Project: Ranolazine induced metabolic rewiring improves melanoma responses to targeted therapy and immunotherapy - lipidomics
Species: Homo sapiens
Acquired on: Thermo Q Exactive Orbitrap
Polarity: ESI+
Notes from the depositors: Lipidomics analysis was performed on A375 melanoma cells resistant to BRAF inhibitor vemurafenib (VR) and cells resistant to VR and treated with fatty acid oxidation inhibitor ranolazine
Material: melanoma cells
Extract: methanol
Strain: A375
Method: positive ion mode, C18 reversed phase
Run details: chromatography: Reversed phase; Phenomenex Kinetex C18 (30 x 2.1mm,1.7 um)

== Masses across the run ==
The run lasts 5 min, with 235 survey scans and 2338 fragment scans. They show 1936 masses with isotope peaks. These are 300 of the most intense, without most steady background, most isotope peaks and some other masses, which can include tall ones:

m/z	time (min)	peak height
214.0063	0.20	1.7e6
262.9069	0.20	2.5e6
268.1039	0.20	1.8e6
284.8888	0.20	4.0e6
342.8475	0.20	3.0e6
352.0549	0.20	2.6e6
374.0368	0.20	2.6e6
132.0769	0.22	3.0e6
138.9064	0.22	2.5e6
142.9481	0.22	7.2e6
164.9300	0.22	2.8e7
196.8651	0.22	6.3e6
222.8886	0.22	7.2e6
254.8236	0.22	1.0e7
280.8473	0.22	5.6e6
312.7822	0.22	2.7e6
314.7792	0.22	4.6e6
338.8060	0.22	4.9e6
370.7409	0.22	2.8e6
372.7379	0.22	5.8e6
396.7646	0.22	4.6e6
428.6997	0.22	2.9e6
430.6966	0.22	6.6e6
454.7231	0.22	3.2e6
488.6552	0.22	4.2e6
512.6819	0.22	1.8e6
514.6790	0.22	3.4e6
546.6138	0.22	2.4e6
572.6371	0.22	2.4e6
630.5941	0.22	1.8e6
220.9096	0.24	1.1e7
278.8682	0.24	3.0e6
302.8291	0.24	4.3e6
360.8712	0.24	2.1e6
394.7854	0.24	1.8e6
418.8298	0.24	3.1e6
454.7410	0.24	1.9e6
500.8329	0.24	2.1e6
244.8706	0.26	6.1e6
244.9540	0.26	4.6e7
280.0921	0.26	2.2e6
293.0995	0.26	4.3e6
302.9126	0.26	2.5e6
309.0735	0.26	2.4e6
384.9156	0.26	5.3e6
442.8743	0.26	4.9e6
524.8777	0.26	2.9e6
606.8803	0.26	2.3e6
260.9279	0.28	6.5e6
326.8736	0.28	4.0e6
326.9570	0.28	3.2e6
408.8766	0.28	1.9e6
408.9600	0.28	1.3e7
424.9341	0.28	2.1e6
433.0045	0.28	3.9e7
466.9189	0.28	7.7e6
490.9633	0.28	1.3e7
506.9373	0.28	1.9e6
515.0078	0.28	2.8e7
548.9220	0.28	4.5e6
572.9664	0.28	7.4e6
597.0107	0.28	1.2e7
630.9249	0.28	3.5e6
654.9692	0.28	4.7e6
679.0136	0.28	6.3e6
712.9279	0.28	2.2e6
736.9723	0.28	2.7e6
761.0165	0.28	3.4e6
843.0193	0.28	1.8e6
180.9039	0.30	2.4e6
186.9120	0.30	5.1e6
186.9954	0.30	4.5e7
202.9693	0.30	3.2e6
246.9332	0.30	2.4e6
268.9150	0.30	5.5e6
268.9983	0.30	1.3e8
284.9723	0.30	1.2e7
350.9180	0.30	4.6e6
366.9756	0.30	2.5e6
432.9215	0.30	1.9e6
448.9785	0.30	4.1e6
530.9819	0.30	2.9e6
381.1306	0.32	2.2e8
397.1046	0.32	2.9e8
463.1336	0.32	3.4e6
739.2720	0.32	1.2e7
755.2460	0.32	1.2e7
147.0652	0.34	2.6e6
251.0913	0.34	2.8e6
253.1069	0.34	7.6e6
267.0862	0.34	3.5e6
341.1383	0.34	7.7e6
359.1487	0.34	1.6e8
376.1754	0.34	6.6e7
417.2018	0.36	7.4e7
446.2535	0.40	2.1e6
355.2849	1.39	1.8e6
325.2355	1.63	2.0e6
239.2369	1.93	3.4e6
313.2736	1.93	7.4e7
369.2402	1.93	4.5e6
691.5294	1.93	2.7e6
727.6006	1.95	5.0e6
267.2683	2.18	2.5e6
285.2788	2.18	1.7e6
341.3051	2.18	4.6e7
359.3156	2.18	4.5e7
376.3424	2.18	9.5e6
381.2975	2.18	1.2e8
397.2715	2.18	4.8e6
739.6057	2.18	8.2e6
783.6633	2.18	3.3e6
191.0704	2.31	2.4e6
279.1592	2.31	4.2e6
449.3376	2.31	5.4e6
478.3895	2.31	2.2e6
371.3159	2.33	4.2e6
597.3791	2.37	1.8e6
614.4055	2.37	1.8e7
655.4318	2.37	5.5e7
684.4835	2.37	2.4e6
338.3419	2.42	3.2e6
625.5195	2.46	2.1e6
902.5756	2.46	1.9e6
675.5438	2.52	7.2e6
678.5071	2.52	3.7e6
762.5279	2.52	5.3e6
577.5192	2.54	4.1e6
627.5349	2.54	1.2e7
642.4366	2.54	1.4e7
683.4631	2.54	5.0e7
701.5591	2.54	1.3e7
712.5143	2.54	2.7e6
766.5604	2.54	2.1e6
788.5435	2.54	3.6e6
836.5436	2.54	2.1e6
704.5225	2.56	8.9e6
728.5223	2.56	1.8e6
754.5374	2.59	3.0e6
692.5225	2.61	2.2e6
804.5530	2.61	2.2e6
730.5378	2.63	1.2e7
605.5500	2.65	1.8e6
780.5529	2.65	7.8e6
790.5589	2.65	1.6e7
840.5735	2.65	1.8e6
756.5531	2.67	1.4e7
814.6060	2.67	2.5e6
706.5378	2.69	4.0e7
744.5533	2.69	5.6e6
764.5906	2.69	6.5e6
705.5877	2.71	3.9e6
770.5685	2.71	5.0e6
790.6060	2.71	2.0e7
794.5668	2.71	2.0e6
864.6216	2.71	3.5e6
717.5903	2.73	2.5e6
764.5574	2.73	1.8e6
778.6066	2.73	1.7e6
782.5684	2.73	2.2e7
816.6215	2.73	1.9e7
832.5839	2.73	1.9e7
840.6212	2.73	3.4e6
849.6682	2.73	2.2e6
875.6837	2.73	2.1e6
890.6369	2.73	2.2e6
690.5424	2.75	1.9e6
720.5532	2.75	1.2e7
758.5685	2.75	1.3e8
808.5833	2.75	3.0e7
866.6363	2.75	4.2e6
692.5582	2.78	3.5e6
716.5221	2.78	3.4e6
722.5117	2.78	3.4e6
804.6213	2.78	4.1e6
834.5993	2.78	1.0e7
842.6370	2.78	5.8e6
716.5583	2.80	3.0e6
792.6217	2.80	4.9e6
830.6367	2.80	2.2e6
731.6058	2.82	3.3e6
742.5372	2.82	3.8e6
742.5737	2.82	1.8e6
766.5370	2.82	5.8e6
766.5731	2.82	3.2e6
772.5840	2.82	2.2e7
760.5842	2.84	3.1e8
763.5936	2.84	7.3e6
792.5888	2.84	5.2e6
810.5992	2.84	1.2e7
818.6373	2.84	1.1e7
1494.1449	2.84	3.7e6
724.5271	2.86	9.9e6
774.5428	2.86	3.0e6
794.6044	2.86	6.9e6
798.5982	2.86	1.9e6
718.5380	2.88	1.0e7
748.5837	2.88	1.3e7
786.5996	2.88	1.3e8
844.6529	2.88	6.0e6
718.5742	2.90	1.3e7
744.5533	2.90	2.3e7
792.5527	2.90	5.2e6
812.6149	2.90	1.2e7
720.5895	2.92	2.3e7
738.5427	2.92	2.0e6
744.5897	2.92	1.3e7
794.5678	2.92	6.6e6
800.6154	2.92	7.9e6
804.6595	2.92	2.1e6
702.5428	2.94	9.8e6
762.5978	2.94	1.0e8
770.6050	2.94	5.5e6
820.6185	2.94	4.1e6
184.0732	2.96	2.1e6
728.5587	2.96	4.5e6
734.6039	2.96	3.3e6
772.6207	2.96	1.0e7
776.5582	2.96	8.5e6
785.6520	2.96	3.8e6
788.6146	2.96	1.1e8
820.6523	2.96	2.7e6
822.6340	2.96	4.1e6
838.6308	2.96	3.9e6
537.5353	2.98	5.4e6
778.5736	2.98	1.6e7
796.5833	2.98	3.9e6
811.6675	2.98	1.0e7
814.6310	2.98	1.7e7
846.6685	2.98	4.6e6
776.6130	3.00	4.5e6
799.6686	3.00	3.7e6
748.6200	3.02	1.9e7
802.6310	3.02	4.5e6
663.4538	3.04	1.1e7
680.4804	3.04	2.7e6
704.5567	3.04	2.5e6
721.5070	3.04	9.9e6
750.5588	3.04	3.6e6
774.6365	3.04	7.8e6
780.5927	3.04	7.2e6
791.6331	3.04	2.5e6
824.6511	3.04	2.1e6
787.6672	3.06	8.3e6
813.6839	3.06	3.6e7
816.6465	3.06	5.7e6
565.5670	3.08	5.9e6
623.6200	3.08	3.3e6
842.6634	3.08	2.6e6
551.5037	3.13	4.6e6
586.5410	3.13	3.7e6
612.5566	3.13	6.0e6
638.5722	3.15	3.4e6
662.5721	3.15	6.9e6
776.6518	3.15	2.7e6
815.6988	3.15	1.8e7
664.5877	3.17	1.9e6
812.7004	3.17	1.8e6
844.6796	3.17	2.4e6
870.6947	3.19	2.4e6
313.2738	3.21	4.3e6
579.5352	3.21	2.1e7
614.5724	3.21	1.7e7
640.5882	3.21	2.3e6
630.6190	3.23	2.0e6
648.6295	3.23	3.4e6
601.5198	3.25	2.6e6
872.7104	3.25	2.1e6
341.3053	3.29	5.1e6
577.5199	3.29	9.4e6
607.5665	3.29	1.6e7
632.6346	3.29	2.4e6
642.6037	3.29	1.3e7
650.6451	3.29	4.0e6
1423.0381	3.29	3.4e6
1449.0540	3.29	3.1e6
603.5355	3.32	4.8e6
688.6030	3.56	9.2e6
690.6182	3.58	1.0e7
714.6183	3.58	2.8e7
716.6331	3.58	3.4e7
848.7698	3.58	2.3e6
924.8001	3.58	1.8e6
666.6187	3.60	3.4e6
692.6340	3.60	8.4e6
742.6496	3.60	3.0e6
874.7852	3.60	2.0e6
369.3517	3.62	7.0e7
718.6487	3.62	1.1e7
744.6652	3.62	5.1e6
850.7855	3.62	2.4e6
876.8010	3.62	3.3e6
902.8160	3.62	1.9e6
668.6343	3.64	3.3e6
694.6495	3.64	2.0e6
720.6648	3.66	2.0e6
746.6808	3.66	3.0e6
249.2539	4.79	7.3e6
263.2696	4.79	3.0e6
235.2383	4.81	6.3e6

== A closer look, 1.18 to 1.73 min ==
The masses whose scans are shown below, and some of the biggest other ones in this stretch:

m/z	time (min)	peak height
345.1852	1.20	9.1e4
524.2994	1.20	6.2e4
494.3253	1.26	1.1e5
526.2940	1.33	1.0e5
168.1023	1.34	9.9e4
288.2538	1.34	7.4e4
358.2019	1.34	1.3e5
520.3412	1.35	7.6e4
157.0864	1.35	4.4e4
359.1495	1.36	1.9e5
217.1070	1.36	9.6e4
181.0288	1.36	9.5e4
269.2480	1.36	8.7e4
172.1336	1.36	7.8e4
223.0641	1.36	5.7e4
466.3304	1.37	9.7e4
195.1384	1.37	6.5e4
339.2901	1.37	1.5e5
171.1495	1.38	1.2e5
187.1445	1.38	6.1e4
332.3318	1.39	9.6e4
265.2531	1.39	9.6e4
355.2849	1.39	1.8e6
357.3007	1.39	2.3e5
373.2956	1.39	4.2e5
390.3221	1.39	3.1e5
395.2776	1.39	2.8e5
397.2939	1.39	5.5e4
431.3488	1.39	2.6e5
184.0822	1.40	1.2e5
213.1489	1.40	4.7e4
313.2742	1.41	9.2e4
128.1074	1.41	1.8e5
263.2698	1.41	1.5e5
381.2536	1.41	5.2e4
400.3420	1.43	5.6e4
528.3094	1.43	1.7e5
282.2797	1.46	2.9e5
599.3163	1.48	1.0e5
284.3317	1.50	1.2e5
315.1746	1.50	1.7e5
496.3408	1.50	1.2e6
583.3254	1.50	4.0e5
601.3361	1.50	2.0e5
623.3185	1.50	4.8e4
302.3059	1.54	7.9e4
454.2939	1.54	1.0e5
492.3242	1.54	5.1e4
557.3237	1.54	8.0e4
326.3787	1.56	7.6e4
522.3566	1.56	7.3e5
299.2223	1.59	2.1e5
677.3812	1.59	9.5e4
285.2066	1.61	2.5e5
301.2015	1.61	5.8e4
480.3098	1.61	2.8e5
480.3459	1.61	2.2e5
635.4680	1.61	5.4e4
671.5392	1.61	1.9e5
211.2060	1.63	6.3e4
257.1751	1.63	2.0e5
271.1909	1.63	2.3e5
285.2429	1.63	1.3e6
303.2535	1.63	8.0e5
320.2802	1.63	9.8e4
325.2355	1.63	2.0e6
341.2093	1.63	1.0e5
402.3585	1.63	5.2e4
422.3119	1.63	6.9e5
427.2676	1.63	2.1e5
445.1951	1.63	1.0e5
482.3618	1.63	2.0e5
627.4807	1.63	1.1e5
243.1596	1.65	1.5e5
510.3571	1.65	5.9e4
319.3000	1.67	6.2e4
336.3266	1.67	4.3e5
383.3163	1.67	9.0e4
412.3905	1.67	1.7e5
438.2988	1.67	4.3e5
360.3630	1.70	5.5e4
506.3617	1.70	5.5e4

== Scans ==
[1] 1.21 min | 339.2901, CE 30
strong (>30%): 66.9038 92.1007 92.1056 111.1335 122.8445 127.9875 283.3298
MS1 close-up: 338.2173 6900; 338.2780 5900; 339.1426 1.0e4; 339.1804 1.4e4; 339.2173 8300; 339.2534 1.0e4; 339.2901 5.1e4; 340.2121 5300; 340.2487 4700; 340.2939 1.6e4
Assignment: Best ion formula, uncertain: C21H39O3+. This scan alone may not settle the call. Some main peaks are unassigned, so the spectrum may be mixed.

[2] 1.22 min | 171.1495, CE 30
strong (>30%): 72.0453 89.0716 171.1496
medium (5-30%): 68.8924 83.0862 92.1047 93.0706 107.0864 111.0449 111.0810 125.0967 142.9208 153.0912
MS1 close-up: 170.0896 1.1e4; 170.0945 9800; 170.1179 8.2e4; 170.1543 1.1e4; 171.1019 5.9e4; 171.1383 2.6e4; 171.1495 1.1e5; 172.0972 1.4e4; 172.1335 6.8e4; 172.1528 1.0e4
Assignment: Tentatively 3-Cyclohexyl-1,1-dimethylurea, CN(C)C(=O)NC1CCCCC1 (C9H18N2O, [M+H]+). Confidence 0.63. The spectrum may be mixed.
Peaks:
- 72.0453 C3H6NO+
- 83.0862 C6H11+
- 89.0716 C3H9N2O+
- 93.0706 C7H9+
- 107.0864 C8H11+
- 111.0810 C7H11O+
- 125.0967 C8H13O+
- 171.1496 C9H19N2O+ (precursor)
Ranked candidates for C9H18N2O [M+H]+:
- 3-Cyclohexyl-1,1-dimethylurea, CN(C)C(=O)NC1CCCCC1 0.63
- none of these 0.37

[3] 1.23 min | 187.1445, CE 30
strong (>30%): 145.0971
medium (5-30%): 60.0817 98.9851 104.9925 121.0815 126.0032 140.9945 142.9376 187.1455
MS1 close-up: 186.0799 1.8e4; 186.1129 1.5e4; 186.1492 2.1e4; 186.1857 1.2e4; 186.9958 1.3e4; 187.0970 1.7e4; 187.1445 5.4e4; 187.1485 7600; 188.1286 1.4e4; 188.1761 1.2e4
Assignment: Best ion formula, uncertain: C9H19N2O2+. This scan alone may not settle the call. Confidence 0.80. The spectrum may be mixed.
Peaks:
- 60.0817 C3H10N+
- 145.0971 C6H13N2O2+
- 187.1455 C9H19N2O2+ (precursor)

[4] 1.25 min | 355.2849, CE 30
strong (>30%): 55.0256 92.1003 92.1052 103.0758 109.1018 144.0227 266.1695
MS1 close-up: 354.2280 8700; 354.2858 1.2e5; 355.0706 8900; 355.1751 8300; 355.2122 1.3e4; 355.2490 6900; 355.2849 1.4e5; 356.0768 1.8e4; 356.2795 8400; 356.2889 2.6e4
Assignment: Best ion formula, uncertain: C21H39O4+. Some main peaks are unassigned, so the spectrum may be mixed.

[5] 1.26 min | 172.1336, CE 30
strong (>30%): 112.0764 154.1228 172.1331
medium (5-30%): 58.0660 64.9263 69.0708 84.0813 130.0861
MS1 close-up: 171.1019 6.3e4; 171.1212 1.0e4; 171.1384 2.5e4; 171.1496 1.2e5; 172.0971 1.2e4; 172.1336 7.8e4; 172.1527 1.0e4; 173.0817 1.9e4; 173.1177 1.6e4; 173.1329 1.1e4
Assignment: C9H18NO2+; most likely C9H17NO2 as [M+H]+. No structure assigned. Confidence 0.83.
Peaks:
- 58.0660 C3H8N+
- 69.0708 C5H9+
- 84.0813 C5H10N+
- 112.0764 C6H10NO+
- 130.0861 C6H12NO2+
- 154.1228 C9H16NO+
- 172.1331 C9H18NO2+ (precursor)

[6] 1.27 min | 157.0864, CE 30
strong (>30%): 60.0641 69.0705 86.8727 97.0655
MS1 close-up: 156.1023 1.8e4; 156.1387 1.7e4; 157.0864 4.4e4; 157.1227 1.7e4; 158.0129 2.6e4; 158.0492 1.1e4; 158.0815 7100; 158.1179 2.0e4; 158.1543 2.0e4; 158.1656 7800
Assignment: Best ion formula, uncertain: C8H13O3+. Confidence 0.59. The spectrum may be mixed.
Peaks:
- 69.0705 C5H9+
- 97.0655 C6H9O+
Ranked candidates for C8H12O3 [M+H]+:
- (4-methyl-3,4-dihydro-2H-pyran-3-yl) acetate, CC(=O)OC1COC=CC1C 0.12
- none of these 0.88

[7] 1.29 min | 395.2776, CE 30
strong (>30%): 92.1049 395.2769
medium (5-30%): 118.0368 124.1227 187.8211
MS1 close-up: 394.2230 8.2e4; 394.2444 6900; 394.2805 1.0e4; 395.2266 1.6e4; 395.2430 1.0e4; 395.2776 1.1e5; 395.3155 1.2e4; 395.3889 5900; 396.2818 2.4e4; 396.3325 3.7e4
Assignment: Best ion formula, uncertain: C21H40NaO5+. Another ion of the same compound would help confirm this.

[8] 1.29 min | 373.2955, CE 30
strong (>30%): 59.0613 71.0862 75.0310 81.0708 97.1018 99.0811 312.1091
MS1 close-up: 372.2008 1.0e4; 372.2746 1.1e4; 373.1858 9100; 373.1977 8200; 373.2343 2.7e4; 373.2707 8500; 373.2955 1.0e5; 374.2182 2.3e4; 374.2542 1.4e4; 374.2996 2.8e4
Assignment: Appears at about the same time as scan 7, and the two masses fit one molecule, C21H40O5, as [M+Na]+ there and [M+H]+ here. That would make the ion C21H41O5+.
Peaks:
- 71.0862 C5H11+
- 81.0708 C6H9+
- 97.1018 C7H13+
- 99.0811 C6H11O+

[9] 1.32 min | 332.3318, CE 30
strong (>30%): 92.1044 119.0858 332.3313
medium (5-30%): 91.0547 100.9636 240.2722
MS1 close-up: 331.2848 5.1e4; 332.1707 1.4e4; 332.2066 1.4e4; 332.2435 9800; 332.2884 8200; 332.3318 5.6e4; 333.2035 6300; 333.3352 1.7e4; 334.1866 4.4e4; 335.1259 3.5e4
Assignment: The ion is C23H42N+.

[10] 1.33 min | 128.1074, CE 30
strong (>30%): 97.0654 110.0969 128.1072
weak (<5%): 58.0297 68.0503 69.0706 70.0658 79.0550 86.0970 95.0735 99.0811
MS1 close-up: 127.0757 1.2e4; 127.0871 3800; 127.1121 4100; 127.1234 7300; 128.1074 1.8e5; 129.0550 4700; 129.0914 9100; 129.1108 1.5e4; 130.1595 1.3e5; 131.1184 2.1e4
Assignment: C7H14NO+; most likely C7H13NO as [M+H]+. No structure assigned. Confidence 0.91.
Peaks:
- 69.0706 C5H9+
- 70.0658 C4H8N+
- 86.0970 C5H12N+
- 97.0654 C6H9O+
- 110.0969 C7H12N+
- 128.1072 C7H14NO+ (precursor)
Ranked candidates for C7H13NO [M+H]+:
- 5-methyliminohexan-2-one, CN=C(C)CCC(C)=O 0.21
- none of these 0.79

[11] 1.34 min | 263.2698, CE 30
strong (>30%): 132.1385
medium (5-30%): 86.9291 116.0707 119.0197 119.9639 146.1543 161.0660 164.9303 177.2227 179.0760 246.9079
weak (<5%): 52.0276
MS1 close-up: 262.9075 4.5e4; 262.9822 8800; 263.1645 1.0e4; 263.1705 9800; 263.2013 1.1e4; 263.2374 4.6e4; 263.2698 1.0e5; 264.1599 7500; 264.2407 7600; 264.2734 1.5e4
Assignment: Best ion formula, uncertain: C14H35N2O2+. This scan alone may not settle the call. Confidence 0.82. The spectrum may be mixed.
Peaks:
- 132.1385 C7H18NO+
- 146.1543 C8H20NO+

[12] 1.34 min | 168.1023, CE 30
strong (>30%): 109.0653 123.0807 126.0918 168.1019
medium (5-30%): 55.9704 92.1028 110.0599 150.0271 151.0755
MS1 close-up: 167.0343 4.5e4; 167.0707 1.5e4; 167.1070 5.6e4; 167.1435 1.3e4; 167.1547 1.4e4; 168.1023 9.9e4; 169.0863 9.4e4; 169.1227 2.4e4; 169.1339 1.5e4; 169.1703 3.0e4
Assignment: C9H14NO2+; most likely C9H13NO2 as [M+H]+. No structure assigned. Confidence 0.76.
Peaks:
- 109.0653 C7H9O+
- 110.0599 C6H8NO+
- 123.0807 C8H11O+
- 126.0918 C7H12NO+
- 151.0755 C9H11O2+
- 168.1019 C9H14NO2+ (precursor)
Ranked candidates:
- Azaspirodecanedione, O=C1CC2(CCCC2)CC(=O)N1 as [M+H]+ 0.48
- p-Tolyl acetate, CC(=O)Oc1ccc(C)cc1 as [M+NH4]+ 0.12
- o-Tolyl acetate, CC(=O)Oc1ccccc1C as [M+NH4]+ 0.04
- none of these 0.36

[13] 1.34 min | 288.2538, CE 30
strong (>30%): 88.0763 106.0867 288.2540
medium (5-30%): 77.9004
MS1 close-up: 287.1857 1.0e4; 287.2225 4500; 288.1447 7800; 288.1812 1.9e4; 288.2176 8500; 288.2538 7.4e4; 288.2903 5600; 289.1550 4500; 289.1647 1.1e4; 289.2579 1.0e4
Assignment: [M+H]+ of C16H33NO3; probably Lauryl diethanolamide, CCCCCCCCCCCC(=O)N(CCO)CCO or a near isomer. Confidence 0.77.
Peaks:
- 88.0763 C4H10NO+
- 106.0867 C4H12NO2+
- 288.2540 C16H34NO3+ (precursor)

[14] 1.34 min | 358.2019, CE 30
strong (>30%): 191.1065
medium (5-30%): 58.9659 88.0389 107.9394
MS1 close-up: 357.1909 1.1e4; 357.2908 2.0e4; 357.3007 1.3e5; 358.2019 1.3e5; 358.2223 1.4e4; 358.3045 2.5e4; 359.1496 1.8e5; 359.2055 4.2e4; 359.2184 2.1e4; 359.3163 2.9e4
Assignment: Best ion formula, uncertain: C21H28NO4+.

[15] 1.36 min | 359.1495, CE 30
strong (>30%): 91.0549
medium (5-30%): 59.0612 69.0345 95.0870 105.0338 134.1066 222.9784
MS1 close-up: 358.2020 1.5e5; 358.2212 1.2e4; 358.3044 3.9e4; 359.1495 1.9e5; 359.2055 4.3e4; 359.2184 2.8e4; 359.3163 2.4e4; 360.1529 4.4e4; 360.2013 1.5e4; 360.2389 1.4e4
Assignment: C20H23O6+; most likely C20H22O6 as [M+H]+. No structure assigned. Confidence 0.85.
Peaks:
- 69.0345 C4H5O+
- 91.0549 C7H7+
- 95.0870 C7H11+
- 105.0338 C7H5O+

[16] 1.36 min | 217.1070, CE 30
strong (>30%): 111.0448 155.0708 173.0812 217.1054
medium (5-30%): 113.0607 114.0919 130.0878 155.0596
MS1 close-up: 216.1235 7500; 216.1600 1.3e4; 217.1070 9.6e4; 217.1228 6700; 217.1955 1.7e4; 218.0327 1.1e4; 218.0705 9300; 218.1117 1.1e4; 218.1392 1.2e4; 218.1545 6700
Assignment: Fragments with one fitting formula: 155.0708 C8H11O3+, 114.0919 C6H12NO+, 113.0607 C6H9O2+, 111.0448 C6H7O2+.

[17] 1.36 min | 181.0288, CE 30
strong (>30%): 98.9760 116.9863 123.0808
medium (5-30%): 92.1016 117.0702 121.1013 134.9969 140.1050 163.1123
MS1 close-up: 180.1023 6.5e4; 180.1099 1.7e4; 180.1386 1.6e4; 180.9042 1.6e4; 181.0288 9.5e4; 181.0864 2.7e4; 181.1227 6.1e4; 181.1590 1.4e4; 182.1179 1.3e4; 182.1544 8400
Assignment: Probably not a sample metabolite as such: calcium adduct ion, CaC6H9N2O2+. Confidence 0.53. The spectrum may be mixed.

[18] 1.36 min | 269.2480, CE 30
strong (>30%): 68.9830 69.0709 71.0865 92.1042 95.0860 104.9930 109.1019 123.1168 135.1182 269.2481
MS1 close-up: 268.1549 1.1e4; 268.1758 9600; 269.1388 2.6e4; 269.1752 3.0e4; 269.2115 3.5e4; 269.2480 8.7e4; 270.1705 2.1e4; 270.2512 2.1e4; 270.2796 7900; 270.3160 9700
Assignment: The ion is C17H33O2+. This scan alone may not settle the call. Confidence 0.95. The spectrum may be mixed.
Peaks:
- 69.0709 C5H9+
- 71.0865 C5H11+
- 95.0860 C7H11+
- 109.1019 C8H13+
- 123.1168 C9H15+
- 135.1182 C10H15+
- 269.2481 C17H33O2+ (precursor)
Ranked candidates for C17H32O2 [M+H]+:
- 8Z-Pentadecenyl acetate, CCCCCCC=CCCCCCCCOC(C)=O 0.05
- 10Z-Pentadecenyl acetate, CCCCC=CCCCCCCCCCOC(C)=O 0.05
- 12Z-Pentadecenyl acetate, CCC=CCCCCCCCCCCCOC(C)=O 0.04
- 9Z-Pentadecenyl acetate, CCCCCC=CCCCCCCCCOC(C)=O 0.04
- none of these 0.82

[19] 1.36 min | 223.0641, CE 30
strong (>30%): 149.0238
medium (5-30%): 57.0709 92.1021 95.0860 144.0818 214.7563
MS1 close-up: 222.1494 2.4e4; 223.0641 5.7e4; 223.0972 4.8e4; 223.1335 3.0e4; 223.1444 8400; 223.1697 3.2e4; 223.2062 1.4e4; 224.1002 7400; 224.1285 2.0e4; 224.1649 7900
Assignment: Fragments with one fitting formula: 144.0818 C10H10N+, 95.0860 C7H11+. The spectrum may be mixed.

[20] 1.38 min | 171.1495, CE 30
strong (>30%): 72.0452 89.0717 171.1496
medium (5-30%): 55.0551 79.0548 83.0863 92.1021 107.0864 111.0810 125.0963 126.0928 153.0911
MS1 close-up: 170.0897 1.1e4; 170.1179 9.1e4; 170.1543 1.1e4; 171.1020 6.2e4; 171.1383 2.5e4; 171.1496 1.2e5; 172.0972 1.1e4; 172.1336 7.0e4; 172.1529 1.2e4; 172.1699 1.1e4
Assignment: Tentatively 3-Cyclohexyl-1,1-dimethylurea, CN(C)C(=O)NC1CCCCC1 (C9H18N2O, [M+H]+). Confidence 0.63. The spectrum may be mixed.
Peaks:
- 55.0551 C4H7+
- 72.0452 C3H6NO+
- 79.0548 C6H7+
- 83.0863 C6H11+
- 89.0717 C3H9N2O+
- 107.0864 C8H11+
- 111.0810 C7H11O+
- 125.0963 C8H13O+
- 126.0928 C7H12NO+
- 171.1496 C9H19N2O+ (precursor)
Ranked candidates for C9H18N2O [M+H]+:
- 3-Cyclohexyl-1,1-dimethylurea, CN(C)C(=O)NC1CCCCC1 0.63
- none of these 0.37

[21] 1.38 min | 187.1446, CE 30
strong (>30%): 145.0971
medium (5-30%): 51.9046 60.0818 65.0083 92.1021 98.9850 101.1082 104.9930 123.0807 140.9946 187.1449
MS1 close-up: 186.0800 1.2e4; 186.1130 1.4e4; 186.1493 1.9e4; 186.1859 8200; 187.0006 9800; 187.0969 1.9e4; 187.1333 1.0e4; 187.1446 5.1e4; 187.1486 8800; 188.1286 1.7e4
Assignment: Best ion formula, uncertain: C9H19N2O2+. This scan alone may not settle the call. Confidence 0.82. The spectrum may be mixed.
Peaks:
- 60.0818 C3H10N+
- 101.1082 C5H13N2+
- 123.0807 C8H11O+
- 145.0971 C6H13N2O2+
- 187.1449 C9H19N2O2+ (precursor)

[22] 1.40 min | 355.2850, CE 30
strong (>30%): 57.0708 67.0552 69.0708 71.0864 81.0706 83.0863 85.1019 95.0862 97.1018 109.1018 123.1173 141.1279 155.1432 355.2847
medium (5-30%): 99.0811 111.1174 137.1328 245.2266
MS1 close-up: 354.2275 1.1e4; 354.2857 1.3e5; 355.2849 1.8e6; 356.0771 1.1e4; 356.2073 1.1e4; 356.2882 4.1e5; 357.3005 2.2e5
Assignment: The ion is C21H39O4+. Confidence 1.00.
Peaks:
- 57.0708 C4H9+
- 67.0552 C5H7+
- 69.0708 C5H9+
- 71.0864 C5H11+
- 81.0706 C6H9+
- 83.0863 C6H11+
- 85.1019 C6H13+
- 95.0862 C7H11+
- 97.1018 C7H13+
- 99.0811 C6H11O+
- 109.1018 C8H13+
- 111.1174 C8H15+
- 123.1173 C9H15+
- 137.1328 C10H17+
- 141.1279 C9H17O+
- 155.1432 C10H19O+
- 355.2847 C21H39O4+ (precursor)

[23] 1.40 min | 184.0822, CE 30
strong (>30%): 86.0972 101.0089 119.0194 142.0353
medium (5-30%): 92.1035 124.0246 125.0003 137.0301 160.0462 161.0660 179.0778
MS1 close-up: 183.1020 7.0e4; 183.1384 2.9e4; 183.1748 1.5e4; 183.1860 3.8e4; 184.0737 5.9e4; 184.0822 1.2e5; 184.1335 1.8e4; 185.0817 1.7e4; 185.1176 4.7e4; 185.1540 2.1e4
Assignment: Mass differences fit C3H6 to 142.0353. The spectrum may be mixed.

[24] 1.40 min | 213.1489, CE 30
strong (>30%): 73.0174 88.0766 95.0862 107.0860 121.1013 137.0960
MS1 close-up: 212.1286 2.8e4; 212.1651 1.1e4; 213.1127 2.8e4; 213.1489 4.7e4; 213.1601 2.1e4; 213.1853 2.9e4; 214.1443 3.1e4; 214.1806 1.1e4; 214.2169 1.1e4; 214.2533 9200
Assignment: Best ion formula, uncertain: C12H21O3+. Confidence 0.82. The spectrum may be mixed.
Peaks:
- 95.0862 C7H11+
- 107.0860 C8H11+
- 121.1013 C9H13+
- 137.0960 C9H13O+
Ranked candidates for C12H20O3 [M+H]+:
- 4-(dimethoxymethyl)-6,6-dimethylbicyclo[3.1.1]heptan-2-one, COC(OC)C1CC(=O)C2CC1C2(C)C 0.17
- ethyl 4-hydroxy-2,6,6-trimethylcyclohex-2-ene-1-carboxylate, CCOC(=O)C1C(C)=CC(O)CC1(C)C 0.11
- none of these 0.72

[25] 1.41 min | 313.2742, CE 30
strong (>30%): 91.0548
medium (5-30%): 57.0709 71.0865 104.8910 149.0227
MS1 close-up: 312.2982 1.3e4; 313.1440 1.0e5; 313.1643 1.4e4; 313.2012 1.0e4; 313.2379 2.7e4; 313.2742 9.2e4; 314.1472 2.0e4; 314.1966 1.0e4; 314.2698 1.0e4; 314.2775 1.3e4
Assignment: The ion is C19H37O3+. This scan alone may not settle the call. Confidence 0.91. The spectrum may be mixed.
Peaks:
- 57.0709 C4H9+
- 71.0865 C5H11+
- 91.0548 C7H7+

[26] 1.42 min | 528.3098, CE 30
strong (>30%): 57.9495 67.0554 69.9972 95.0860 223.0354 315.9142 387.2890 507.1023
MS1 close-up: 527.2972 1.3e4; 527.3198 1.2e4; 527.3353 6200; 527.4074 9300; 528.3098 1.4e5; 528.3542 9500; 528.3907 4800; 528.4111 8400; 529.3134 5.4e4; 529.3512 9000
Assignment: Level 3: LPE 22:5 | C27H46NO7P | [M+H]+. The chain is known only by its carbons and double bonds.
Peaks:
- 67.0554 C5H7+
- 95.0860 C7H11+

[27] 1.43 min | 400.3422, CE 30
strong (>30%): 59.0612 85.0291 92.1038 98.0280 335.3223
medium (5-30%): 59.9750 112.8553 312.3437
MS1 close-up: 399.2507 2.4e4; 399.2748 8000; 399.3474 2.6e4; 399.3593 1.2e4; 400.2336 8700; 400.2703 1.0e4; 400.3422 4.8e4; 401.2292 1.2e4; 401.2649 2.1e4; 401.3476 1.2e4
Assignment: Best ion formula, uncertain: C23H46NO4+. Some main peaks are unassigned, so the spectrum may be mixed.

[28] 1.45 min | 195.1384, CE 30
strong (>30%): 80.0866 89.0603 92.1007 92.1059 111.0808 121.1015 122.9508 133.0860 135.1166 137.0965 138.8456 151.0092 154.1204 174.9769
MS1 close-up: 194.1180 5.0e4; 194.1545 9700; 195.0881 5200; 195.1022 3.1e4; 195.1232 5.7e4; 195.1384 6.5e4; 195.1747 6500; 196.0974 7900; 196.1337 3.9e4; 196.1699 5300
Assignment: The ion is C12H19O2+. This scan alone may not settle the call. Some main peaks are unassigned, so the spectrum may be mixed. The spectrum may be mixed.

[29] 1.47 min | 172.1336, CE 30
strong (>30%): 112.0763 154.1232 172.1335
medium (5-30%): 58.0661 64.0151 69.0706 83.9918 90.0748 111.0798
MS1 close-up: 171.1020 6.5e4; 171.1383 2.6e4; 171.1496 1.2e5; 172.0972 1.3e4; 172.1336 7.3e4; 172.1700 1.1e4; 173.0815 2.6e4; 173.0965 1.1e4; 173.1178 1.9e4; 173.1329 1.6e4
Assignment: C9H18NO2+; most likely C9H17NO2 as [M+H]+. No structure assigned. Confidence 0.83.
Peaks:
- 58.0661 C3H8N+
- 69.0706 C5H9+
- 112.0763 C6H10NO+
- 154.1232 C9H16NO+
- 172.1335 C9H18NO2+ (precursor)

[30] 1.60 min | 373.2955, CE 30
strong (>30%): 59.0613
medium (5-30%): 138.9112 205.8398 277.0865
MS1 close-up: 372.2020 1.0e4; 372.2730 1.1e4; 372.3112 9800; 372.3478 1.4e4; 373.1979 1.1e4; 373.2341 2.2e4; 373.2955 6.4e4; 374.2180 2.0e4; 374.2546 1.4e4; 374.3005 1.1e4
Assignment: This mass peaks at the same time as that of scan 7, and together they fit one molecule, C21H40O5, as [M+Na]+ there and [M+H]+ here. That would make the ion C21H41O5+.

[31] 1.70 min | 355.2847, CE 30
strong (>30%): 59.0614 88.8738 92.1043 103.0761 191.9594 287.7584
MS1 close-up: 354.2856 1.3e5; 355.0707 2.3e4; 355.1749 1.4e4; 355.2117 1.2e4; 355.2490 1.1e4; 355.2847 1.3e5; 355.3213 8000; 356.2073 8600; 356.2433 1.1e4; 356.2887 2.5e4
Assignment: Best ion formula, uncertain: C21H39O4+. Possibly formed in the source. Some main peaks are unassigned, so the spectrum may be mixed.

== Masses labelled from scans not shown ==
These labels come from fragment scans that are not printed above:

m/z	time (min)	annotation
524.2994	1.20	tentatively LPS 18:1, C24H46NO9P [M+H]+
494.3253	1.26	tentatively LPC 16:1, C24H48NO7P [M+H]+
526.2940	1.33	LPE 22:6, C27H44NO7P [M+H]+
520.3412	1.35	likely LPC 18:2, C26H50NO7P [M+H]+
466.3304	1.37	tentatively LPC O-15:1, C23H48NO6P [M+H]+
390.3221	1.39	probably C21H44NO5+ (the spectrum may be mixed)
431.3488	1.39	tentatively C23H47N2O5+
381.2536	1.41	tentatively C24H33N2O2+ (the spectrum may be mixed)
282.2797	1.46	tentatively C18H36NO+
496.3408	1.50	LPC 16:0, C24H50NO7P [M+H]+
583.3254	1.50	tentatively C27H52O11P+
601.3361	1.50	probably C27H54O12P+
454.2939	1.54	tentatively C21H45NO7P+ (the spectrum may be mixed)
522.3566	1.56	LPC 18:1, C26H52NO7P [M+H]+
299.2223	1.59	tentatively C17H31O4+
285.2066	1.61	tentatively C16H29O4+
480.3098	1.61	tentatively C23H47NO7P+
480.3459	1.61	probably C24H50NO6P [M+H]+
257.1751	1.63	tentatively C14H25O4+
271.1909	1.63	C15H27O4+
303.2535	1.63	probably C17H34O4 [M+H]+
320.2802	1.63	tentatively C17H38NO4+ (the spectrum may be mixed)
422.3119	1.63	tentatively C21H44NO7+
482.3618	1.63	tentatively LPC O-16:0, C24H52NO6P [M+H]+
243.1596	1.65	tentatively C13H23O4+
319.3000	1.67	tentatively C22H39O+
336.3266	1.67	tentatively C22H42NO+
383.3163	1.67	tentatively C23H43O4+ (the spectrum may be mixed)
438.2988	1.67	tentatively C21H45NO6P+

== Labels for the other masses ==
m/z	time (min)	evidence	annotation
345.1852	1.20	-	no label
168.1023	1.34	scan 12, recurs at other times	probably C9H13NO2 [M+H]+ (perhaps background, or a peak's tail)
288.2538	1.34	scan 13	likely Lauryl diethanolamide or an isomer, C16H33NO3 [M+H]+, usually a lab contaminant
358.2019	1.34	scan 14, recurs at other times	tentatively C21H28NO4+ (perhaps background, or a peak's tail)
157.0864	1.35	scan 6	tentatively C8H13O3+ (the spectrum may be mixed)
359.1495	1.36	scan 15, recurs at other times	probably C20H22O6 [M+H]+ (perhaps background, or a peak's tail)
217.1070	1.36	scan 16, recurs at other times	no label (perhaps background, or a peak's tail)
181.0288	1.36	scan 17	probably a calcium adduct ion
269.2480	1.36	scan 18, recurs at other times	probably C17H33O2+ (the spectrum may be mixed) (perhaps background, or a peak's tail)
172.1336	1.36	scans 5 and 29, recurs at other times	probably C9H17NO2 [M+H]+ (perhaps background, or a peak's tail)
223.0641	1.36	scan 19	no label
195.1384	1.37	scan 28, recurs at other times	probably C12H19O2+ (the spectrum may be mixed) (perhaps background, or a peak's tail)
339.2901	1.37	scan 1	tentatively C21H39O3+ (the spectrum may be mixed)
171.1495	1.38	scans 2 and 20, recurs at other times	tentatively 3-Cyclohexyl-1,1-dimethylurea, C9H18N2O [M+H]+ (the spectrum may be mixed) (perhaps background, or a peak's tail)
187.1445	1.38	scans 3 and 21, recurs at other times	tentatively C9H19N2O2+ (the spectrum may be mixed) (perhaps background, or a peak's tail)
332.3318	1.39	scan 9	probably C23H42N+
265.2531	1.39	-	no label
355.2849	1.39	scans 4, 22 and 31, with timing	probably [M+H-H2O]+ of the molecule that gives 373.2956 (tentatively C21H40O5)
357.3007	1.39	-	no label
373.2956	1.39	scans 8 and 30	tentatively C21H41O5+, which with 395.2776 and 355.2849 fits [M+H]+ of C21H40O5
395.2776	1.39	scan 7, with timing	probably [M+Na]+ of the molecule that gives 373.2956 (tentatively C21H40O5)
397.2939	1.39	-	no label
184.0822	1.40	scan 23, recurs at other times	no label (perhaps background, or a peak's tail)
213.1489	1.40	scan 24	tentatively C12H21O3+ (the spectrum may be mixed)
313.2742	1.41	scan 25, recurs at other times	probably C19H37O3+ (the spectrum may be mixed) (perhaps background, or a peak's tail)
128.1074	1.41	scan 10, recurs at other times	probably C7H13NO [M+H]+ (perhaps background, or a peak's tail)
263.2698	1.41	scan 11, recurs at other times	tentatively C14H35N2O2+ (the spectrum may be mixed) (perhaps background, or a peak's tail)
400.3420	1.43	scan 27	tentatively C23H46NO4+ (the spectrum may be mixed)
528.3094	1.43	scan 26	LPE 22:5, C27H46NO7P [M+H]+
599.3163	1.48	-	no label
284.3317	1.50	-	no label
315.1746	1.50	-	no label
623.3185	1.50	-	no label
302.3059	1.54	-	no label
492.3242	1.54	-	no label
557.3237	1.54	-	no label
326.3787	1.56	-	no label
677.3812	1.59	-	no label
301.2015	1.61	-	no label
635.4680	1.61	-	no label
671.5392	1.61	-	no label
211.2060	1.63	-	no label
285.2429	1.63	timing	probably [M+H-H2O]+ of the molecule that gives 303.2535 (C17H34O4)
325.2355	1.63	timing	probably [M+Na]+ of the molecule that gives 303.2535 (C17H34O4)
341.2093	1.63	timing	probably [M+K]+ of the molecule that gives 303.2535 (C17H34O4)
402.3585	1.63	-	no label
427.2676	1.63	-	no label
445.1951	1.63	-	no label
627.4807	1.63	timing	probably [2M+Na]+ of the molecule that gives 303.2535 (C17H34O4)
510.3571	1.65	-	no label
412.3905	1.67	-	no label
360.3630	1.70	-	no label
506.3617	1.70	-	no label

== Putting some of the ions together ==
- At 1.39 min, 3 masses probably come from one molecule, C21H40O5: 373.2956 [M+H]+, 395.2776 [M+Na]+ and 355.2849 [M+H-H2O]+.
- At 1.63 min, 5 masses probably come from one molecule, C17H34O4: 303.2535 [M+H]+, 325.2355 [M+Na]+, 341.2093 [M+K]+, 285.2429 [M+H-H2O]+ and 627.4807 [2M+Na]+.